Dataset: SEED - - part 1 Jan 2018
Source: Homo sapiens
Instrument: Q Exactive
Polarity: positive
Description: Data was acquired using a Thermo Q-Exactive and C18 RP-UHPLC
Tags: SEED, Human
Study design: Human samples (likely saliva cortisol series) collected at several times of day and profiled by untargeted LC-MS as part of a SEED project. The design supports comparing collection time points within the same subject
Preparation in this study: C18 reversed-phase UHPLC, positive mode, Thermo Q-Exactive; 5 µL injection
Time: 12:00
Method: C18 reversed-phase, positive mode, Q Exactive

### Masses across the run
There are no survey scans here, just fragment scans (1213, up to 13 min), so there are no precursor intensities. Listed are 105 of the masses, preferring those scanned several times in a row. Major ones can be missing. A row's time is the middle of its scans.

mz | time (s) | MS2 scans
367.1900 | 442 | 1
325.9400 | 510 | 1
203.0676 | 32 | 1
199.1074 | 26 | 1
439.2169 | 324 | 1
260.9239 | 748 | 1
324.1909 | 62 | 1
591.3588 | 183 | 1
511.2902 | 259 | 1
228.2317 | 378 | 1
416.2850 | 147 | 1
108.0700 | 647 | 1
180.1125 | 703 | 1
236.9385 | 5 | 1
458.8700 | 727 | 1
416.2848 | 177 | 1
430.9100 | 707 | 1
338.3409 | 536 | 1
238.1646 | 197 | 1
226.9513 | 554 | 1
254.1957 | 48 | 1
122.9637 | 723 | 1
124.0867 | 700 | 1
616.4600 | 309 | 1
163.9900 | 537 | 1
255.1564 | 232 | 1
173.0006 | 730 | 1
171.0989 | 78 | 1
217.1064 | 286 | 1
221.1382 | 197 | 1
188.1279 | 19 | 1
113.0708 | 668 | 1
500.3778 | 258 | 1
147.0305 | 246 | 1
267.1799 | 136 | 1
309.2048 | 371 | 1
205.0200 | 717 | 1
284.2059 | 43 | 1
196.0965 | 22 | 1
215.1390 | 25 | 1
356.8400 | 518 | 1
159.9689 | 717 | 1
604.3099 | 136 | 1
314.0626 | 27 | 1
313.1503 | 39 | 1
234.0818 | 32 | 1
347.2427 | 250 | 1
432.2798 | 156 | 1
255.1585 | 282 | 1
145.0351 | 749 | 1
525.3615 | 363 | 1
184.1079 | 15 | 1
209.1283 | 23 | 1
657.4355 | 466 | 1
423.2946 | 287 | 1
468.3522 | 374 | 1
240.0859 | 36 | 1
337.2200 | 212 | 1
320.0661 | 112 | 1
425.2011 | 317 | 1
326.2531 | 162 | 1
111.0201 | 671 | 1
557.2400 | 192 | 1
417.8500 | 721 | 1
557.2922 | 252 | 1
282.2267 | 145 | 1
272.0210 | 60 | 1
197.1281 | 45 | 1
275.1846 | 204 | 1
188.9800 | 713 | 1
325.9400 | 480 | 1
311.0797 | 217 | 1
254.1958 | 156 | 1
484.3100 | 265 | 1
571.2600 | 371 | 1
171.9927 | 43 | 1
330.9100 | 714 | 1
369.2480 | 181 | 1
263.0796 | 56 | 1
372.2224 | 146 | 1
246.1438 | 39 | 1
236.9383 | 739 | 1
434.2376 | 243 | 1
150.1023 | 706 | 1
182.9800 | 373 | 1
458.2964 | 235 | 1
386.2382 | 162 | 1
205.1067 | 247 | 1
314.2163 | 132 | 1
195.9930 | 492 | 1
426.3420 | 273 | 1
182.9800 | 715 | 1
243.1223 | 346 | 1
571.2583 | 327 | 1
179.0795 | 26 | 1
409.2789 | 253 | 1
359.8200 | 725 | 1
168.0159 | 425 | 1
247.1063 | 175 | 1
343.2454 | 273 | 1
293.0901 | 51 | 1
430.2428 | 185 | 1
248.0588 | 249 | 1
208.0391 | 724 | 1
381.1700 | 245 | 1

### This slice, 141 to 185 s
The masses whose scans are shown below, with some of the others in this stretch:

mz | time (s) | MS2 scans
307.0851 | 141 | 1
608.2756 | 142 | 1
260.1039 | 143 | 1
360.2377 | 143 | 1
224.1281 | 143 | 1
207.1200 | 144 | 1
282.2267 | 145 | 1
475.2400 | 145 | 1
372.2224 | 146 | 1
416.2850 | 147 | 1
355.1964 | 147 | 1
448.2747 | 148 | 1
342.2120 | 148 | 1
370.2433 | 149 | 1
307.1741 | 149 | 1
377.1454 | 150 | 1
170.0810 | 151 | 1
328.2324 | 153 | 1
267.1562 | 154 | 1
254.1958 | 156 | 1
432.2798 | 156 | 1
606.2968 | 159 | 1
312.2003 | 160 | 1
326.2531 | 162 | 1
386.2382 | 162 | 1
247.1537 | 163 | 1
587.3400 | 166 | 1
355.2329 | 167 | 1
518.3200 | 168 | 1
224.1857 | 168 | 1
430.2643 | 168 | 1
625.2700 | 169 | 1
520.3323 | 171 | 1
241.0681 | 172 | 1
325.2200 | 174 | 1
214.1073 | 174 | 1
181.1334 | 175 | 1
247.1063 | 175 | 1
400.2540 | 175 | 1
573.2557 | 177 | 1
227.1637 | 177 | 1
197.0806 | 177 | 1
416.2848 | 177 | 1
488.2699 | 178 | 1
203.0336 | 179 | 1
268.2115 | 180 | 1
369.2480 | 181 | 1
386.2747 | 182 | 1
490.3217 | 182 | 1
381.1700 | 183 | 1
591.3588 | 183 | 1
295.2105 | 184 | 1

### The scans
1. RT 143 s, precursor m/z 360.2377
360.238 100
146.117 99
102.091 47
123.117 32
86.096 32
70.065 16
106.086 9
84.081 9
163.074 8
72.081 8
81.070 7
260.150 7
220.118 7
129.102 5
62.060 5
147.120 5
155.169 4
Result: C18H34NO6+; most likely C18H33NO6 as [M+H]+. No structure assigned. Confidence 0.94.
Peaks:
- m/z 360.238 C18H34NO6+ (precursor)
- m/z 260.150 C12H22NO5+
- m/z 220.118 C9H18NO5+
- m/z 163.074 C10H11O2+
- m/z 146.117 C7H16NO2+
- m/z 123.117 C9H15+
- m/z 106.086 C4H12NO2+
- m/z 102.091 C5H12NO+
- m/z 86.096 C5H12N+
- m/z 84.081 C5H10N+
- m/z 81.070 C6H9+
- m/z 72.081 C4H10N+
- m/z 70.065 C4H8N+
- m/z 62.060 C2H8NO+
Structure candidates for C18H33NO6 [M+H]+, most likely first:
- COC(=O)CCC(=O)OC1CC(C)(C)N(OCC(C)(C)O)C(C)(C)C1 4%
- CC(C)(O)CON1C(C)(C)CC(OC(=O)CCCC(=O)O)CC1(C)C 3%
- CC1(C)CC(O)CC(C)(C)N1CCOCCOC(=O)CCCC(=O)O (in silico) 3%
- none of these 90%

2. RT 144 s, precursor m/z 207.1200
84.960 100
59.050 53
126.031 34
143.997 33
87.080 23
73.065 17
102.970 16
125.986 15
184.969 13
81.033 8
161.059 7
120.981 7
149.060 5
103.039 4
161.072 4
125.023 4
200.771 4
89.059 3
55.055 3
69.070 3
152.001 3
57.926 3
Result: No formula scored well. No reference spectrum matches.

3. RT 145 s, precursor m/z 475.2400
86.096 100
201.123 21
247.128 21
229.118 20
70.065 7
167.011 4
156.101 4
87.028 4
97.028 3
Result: Best ion formula, uncertain: C20H35N4O9+. A better scan would help confirm this. Confidence 0.81.
Peaks:
- m/z 247.128 C10H19N2O5+
- m/z 229.118 C10H17N2O4+
- m/z 201.123 C9H17N2O3+
- m/z 86.096 C5H12N+
- m/z 70.065 C4H8N+

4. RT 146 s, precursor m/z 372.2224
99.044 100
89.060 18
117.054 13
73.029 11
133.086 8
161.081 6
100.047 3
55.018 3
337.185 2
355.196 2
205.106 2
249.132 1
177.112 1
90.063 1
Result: C15H34NO9+; most likely C15H30O9 as [M+NH4]+. No structure assigned. Confidence 0.98. Likely class: Carboxylic acids and derivatives.
Peaks:
- m/z 161.081 C7H13O4+
- m/z 133.086 C6H13O3+
- m/z 117.054 C5H9O3+
- m/z 99.044 C5H7O2+
- m/z 89.060 C4H9O2+
- m/z 73.029 C3H5O2+

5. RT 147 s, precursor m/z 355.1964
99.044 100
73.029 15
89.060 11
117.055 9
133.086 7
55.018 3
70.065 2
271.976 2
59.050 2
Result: Elutes with scan 4, and together they fit one molecule, C15H30O9, as [M+NH4]+ there and [M+H]+ here. That would make the ion C15H31O9+.
Peaks:
- m/z 133.086 C6H13O3+
- m/z 117.055 C5H9O3+
- m/z 99.044 C5H7O2+
- m/z 89.060 C4H9O2+
- m/z 73.029 C3H5O2+
Structure candidates for C15H30O9 [M+H]+, most likely first:
- O=C(O)CCOCCOCCOCCOCCOCCOCCO 45%
- O=C(CCOCCOCCOCCO)OCCOCCOCCO (in silico) 4%
- none of these 51%

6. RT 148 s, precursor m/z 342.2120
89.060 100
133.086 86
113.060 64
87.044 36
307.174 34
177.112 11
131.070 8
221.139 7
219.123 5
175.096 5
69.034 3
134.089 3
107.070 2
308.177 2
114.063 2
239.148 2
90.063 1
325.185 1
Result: C14H32NO8+; most likely C14H28O8 as [M+NH4]+. No structure assigned. Confidence 0.96.
Peaks:
- m/z 307.174 C14H27O7+
- m/z 221.139 C10H21O5+
- m/z 177.112 C8H17O4+
- m/z 175.096 C8H15O4+
- m/z 133.086 C6H13O3+
- m/z 131.070 C6H11O3+
- m/z 113.060 C6H9O2+
- m/z 89.060 C4H9O2+
- m/z 87.044 C4H7O2+

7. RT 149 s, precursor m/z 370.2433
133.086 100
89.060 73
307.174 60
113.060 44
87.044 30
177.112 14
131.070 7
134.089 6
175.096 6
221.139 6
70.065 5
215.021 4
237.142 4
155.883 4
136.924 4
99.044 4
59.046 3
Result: C16H36NO8+; most likely C16H32O8 as [M+NH4]+. No structure assigned. Confidence 0.84.
Peaks:
- m/z 307.174 C14H27O7+
- m/z 177.112 C8H17O4+
- m/z 175.096 C8H15O4+
- m/z 133.086 C6H13O3+
- m/z 131.070 C6H11O3+
- m/z 113.060 C6H9O2+
- m/z 89.060 C4H9O2+
- m/z 87.044 C4H7O2+
Structure candidates, most likely first:
- 1,4,7,10,13,16,19,22-octaoxacyclotetracosane, C1COCCOCCOCCOCCOCCOCCOCCO1 as [M+NH4]+ 35%
- NCCOCCOCCOCCOCCOCCOCCOCCO as [M+H]+ 4%
- none of these 61%

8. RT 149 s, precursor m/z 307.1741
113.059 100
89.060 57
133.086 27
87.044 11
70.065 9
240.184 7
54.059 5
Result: Elutes with scan 6, and together they fit one molecule, C14H28O8, as [M+NH4]+ there and [M+H-H2O]+ here. The ion is then C14H27O7+.
Peaks:
- m/z 133.086 C6H13O3+
- m/z 113.059 C6H9O2+
- m/z 89.060 C4H9O2+
- m/z 87.044 C4H7O2+

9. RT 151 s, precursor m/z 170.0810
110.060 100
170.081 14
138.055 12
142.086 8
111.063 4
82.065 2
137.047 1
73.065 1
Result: The ion is C8H12NO3+. Confidence 1.00.
Peaks:
- m/z 170.081 C8H12NO3+ (precursor)
- m/z 142.086 C7H12NO2+
- m/z 138.055 C7H8NO2+
- m/z 110.060 C6H8NO+

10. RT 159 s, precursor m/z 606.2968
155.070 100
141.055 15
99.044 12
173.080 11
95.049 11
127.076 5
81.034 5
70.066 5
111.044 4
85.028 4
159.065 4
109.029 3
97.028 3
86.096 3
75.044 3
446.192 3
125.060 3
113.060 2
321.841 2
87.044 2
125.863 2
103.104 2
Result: C24H48NO16+; most likely C24H44O16 as [M+NH4]+. No structure assigned. Confidence 0.94. Likely class: Organooxygen compounds.
Peaks:
- m/z 173.080 C8H13O4+
- m/z 155.070 C8H11O3+
- m/z 141.055 C7H9O3+
- m/z 127.076 C7H11O2+
- m/z 111.044 C6H7O2+
- m/z 99.044 C5H7O2+
- m/z 95.049 C6H7O+
- m/z 81.034 C5H5O+
Structure candidates for C24H44O16 [M+NH4]+, most likely first:
- COCC1OC(OC2C(COC)OC(OC3C(COC)OC(O)C(OC)C3O)C(OC)C2O)C(OC)C(O)C1O 44%
- COC1C(O)OC(CO)C(OC2OC(CO)C(OC3OC(CO)C(O)C(OC)C3OC)C(OC)C2OC)C1OC 8%
- COCC1OC(OC2C(COC)OC(OC3C(COC)OC(O)C(O)C3OC)C(O)C2OC)C(O)C(OC)C1O 6%
- none of these 42%

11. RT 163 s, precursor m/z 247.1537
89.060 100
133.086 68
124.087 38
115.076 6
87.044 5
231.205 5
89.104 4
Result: Best ion formula, uncertain: C12H23O5+. Confidence 0.85.
Peaks:
- m/z 133.086 C6H13O3+
- m/z 115.076 C6H11O2+
- m/z 89.060 C4H9O2+
- m/z 87.044 C4H7O2+

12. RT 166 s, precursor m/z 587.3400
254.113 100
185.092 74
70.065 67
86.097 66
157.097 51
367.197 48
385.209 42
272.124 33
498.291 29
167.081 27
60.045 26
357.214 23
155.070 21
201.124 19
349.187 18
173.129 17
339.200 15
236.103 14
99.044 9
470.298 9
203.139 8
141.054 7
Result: C26H47N6O9+; most likely C26H46N6O9 as [M+H]+. No structure assigned. Confidence 0.99. Likely class: Polypeptides.
Peaks:
- m/z 498.291 C23H40N5O7+
- m/z 470.298 C22H40N5O6+
- m/z 385.209 C17H29N4O6+
- m/z 357.214 C16H29N4O5+
- m/z 349.187 C17H25N4O4+
- m/z 272.124 C11H18N3O5+
- m/z 254.113 C11H16N3O4+
- m/z 236.103 C11H14N3O3+
- m/z 203.139 C9H19N2O3+
- m/z 201.124 C9H17N2O3+
- m/z 185.092 C8H13N2O3+
- m/z 173.129 C8H17N2O2+
- m/z 167.081 C8H11N2O2+
- m/z 157.097 C7H13N2O2+
- m/z 155.070 C8H11O3+
- m/z 141.054 C7H9O3+
- m/z 99.044 C5H7O2+
- m/z 86.097 C5H12N+
- m/z 70.065 C4H8N+
- m/z 60.045 C2H6NO+

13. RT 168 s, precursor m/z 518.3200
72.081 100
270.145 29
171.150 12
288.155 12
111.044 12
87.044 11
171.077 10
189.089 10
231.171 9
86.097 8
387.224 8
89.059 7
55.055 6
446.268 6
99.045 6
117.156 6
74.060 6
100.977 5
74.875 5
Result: Fragments with one fitting formula: 171.150 C9H19N2O+, 171.077 C7H11N2O3+, 111.044 C6H7O2+, 89.059 C4H9O2+, 87.044 C4H7O2+, 86.097 C5H12N+, 74.060 C3H8NO+, 72.081 C4H10N+. No formula scored well. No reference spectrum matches.

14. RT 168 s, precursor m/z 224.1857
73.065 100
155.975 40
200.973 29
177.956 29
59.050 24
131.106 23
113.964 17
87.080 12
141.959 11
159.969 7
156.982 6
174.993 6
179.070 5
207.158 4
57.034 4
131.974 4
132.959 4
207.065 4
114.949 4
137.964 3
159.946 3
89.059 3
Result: C10H26NO4+; most likely C10H22O4 as [M+NH4]+. No structure assigned. Confidence 0.99. Likely class: Organooxygen compounds.
Peaks:
- m/z 207.158 C10H23O4+
- m/z 131.106 C7H15O2+
- m/z 87.080 C5H11O+
- m/z 73.065 C4H9O+
- m/z 59.050 C3H7O+
Structure candidates for C10H22O4 [M+NH4]+, most likely first:
- COCC(C)OCC(C)OCC(C)O 10%
- 3-[3-(3-methoxypropoxy)propoxy]propan-1-ol, COCCCOCCCOCCCO 9%
- none of these 81%

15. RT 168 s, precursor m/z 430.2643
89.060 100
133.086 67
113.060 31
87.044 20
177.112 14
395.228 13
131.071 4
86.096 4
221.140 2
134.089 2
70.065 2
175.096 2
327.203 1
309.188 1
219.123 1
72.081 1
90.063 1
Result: C18H40NO10+; most likely C18H36O10 as [M+NH4]+. No structure assigned. Confidence 0.97.
Peaks:
- m/z 395.228 C18H35O9+
- m/z 177.112 C8H17O4+
- m/z 133.086 C6H13O3+
- m/z 113.060 C6H9O2+
- m/z 89.060 C4H9O2+
- m/z 87.044 C4H7O2+
Structure candidates for C18H36O10 [M+NH4]+, most likely first:
- O=C(O)CCCOCCOCCOCCOCCOCCOCCOCCO (in silico) 8%
- COC(=O)CCOCCOCCOCCOCCOCCOCCOCCO 8%
- O=CCOCCOCCOCCOCCOCCOCCOCCOCCO (in silico) 4%
- none of these 80%

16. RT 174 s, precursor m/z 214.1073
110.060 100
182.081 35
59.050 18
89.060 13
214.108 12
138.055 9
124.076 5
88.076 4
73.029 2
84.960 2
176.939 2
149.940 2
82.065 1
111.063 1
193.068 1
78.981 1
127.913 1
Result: The ion is C10H16NO4+. Confidence 0.95.
Peaks:
- m/z 214.108 C10H16NO4+ (precursor)
- m/z 182.081 C9H12NO3+
- m/z 138.055 C7H8NO2+
- m/z 124.076 C7H10NO+
- m/z 110.060 C6H8NO+
- m/z 89.060 C4H9O2+
- m/z 88.076 C4H10NO+
- m/z 59.050 C3H7O+

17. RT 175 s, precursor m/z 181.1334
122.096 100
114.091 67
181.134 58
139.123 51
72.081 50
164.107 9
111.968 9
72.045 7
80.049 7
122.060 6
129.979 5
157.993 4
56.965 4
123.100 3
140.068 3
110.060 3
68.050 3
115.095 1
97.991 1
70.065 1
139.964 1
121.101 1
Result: The ion is C10H17N2O+. Confidence 1.00.
Peaks:
- m/z 181.134 C10H17N2O+ (precursor)
- m/z 164.107 C10H14NO+
- m/z 139.123 C8H15N2+
- m/z 122.096 C8H12N+
- m/z 122.060 C7H8NO+
- m/z 114.091 C6H12NO+
- m/z 80.049 C5H6N+
- m/z 72.081 C4H10N+
- m/z 72.045 C3H6NO+

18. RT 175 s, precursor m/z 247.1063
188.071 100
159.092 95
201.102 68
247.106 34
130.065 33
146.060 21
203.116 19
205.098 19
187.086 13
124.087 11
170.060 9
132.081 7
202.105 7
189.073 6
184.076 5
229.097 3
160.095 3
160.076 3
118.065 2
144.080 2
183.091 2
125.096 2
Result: C13H14N2O3, seen as [M+H]+. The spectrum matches N-Acetyltryptophan, CC(=O)NC(Cc1c[nH]c2ccccc12)C(=O)O (MSI level 2). Class: Organic acids and derivatives > Carboxylic acids and derivatives.
Peaks:
- m/z 247.106 C13H15N2O3+ (precursor)
- m/z 229.097 C13H13N2O2+
- m/z 205.098 C11H13N2O2+
- m/z 201.102 C12H13N2O+
- m/z 188.071 C11H10NO2+
- m/z 187.086 C11H11N2O+
- m/z 184.076 C12H10NO+
- m/z 183.091 C12H11N2+
- m/z 170.060 C11H8NO+
- m/z 160.076 C10H10NO+
- m/z 159.092 C10H11N2+ tryptophan immonium
- m/z 146.060 C9H8NO+
- m/z 144.080 C10H10N+
- m/z 132.081 C9H10N+
- m/z 130.065 C9H8N+ indolylmethyl (quinolinium)
- m/z 118.065 C8H8N+

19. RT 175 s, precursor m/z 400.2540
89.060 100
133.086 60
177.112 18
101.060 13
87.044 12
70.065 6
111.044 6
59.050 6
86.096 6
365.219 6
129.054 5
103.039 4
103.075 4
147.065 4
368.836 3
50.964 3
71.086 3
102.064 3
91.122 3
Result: C17H38NO9+; most likely C17H34O9 as [M+NH4]+. No structure assigned. Confidence 0.92.
Peaks:
- m/z 177.112 C8H17O4+
- m/z 133.086 C6H13O3+
- m/z 129.054 C6H9O3+
- m/z 111.044 C6H7O2+
- m/z 103.039 C4H7O3+
- m/z 101.060 C5H9O2+
- m/z 89.060 C4H9O2+
- m/z 87.044 C4H7O2+
- m/z 59.050 C3H7O+
Structure candidates for C17H34O9 [M+NH4]+, most likely first:
- CCOC(=O)CCOCCOCCOCCOCCOCCOCCO 19%
- OCCOCCOCCOCCOCCOCCOCCOCC1CO1 14%
- none of these 67%

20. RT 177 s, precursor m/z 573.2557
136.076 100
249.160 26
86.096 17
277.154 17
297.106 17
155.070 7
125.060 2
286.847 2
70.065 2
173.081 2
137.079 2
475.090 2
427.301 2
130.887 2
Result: The ion is C28H37N4O9+. Confidence 1.00. Likely class: Polypeptides.
Peaks:
- m/z 277.154 C15H21N2O3+
- m/z 249.160 C14H21N2O2+
- m/z 155.070 C8H11O3+
- m/z 136.076 C8H10NO+
- m/z 86.096 C5H12N+

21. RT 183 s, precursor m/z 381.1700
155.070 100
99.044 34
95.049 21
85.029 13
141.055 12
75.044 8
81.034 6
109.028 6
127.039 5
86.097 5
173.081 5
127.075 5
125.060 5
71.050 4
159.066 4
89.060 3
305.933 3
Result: Formula candidates: C23H25O5+, score 0.72. If C23H25O5+: fragments: 173.081 C8H13O4+, 155.070 C8H11O3+, 141.055 C7H9O3+, 127.075 C7H11O2+, 127.039 C6H7O3+, 125.060 C7H9O2+, 109.028 C6H5O2+, 99.044 C5H7O2+, 95.049 C6H7O+, 85.029 C4H5O2+, 81.034 C5H5O+, 75.044 C3H7O2+. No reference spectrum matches.

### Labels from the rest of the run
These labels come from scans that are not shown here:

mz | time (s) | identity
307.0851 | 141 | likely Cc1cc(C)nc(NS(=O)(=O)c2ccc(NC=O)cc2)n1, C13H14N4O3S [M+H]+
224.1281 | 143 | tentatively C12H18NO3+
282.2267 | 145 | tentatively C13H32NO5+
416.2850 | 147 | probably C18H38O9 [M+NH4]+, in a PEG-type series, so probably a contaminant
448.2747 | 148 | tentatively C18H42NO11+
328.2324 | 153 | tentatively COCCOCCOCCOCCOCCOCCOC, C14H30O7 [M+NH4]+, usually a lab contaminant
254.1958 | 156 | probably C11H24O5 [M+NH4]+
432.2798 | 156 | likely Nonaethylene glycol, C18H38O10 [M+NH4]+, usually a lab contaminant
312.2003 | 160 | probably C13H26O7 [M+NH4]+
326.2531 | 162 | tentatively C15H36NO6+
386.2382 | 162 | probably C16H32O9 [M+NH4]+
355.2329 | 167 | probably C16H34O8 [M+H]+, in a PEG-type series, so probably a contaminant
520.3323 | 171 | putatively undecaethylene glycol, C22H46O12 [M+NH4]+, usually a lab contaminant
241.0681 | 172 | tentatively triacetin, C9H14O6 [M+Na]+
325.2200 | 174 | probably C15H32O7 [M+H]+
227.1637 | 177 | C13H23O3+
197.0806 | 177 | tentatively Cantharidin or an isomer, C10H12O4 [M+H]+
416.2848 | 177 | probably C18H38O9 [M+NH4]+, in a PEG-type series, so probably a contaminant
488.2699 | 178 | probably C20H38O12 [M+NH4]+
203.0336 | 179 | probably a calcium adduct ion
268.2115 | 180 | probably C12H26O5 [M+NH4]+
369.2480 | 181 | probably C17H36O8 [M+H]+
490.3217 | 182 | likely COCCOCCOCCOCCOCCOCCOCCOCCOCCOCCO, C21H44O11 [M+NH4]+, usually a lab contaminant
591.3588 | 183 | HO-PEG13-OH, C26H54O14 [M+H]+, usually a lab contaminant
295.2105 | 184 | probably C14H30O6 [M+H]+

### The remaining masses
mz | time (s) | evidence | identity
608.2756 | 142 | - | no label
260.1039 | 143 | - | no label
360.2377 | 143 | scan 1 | probably C18H33NO6 [M+H]+
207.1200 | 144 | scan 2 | no label
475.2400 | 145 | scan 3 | tentatively C20H35N4O9+
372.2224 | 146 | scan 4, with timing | probably [M+NH4]+ of the molecule that gives 355.1964 (C15H30O9)
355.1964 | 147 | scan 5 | probably C15H30O9 [M+H]+
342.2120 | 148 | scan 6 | probably C14H28O8 [M+NH4]+
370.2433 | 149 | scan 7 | probably C16H32O8 [M+NH4]+
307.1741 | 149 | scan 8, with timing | probably [M+H-H2O]+ of the molecule that gives 342.2120 (C14H28O8)
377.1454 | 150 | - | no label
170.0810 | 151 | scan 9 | C8H12NO3+
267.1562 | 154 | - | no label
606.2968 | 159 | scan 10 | probably C24H44O16 [M+NH4]+
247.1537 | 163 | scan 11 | tentatively C12H23O5+
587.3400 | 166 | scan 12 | probably C26H46N6O9 [M+H]+
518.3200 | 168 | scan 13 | no label
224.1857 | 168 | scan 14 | probably C10H22O4 [M+NH4]+
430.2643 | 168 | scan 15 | probably C18H36O10 [M+NH4]+
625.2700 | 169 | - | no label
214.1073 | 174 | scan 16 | C10H16NO4+
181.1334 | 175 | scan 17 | C10H17N2O+
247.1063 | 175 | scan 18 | putatively N-Acetyltryptophan, C13H14N2O3 [M+H]+
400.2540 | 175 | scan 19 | probably C17H34O9 [M+NH4]+
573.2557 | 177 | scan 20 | C28H37N4O9+
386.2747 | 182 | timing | probably [M+NH4]+ of the molecule that gives 369.2480 (C17H36O8)
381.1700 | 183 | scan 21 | no label

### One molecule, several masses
- At 147 s, 2 masses probably come from one molecule, C15H30O9: 355.1964 [M+H]+ and 372.2224 [M+NH4]+.
- At 148 s, 2 masses probably come from one molecule, C14H28O8: 342.2120 [M+NH4]+ and 307.1741 [M+H-H2O]+.
- At 181 s, 2 masses probably come from one molecule, C17H36O8: 369.2480 [M+H]+ and 386.2747 [M+NH4]+.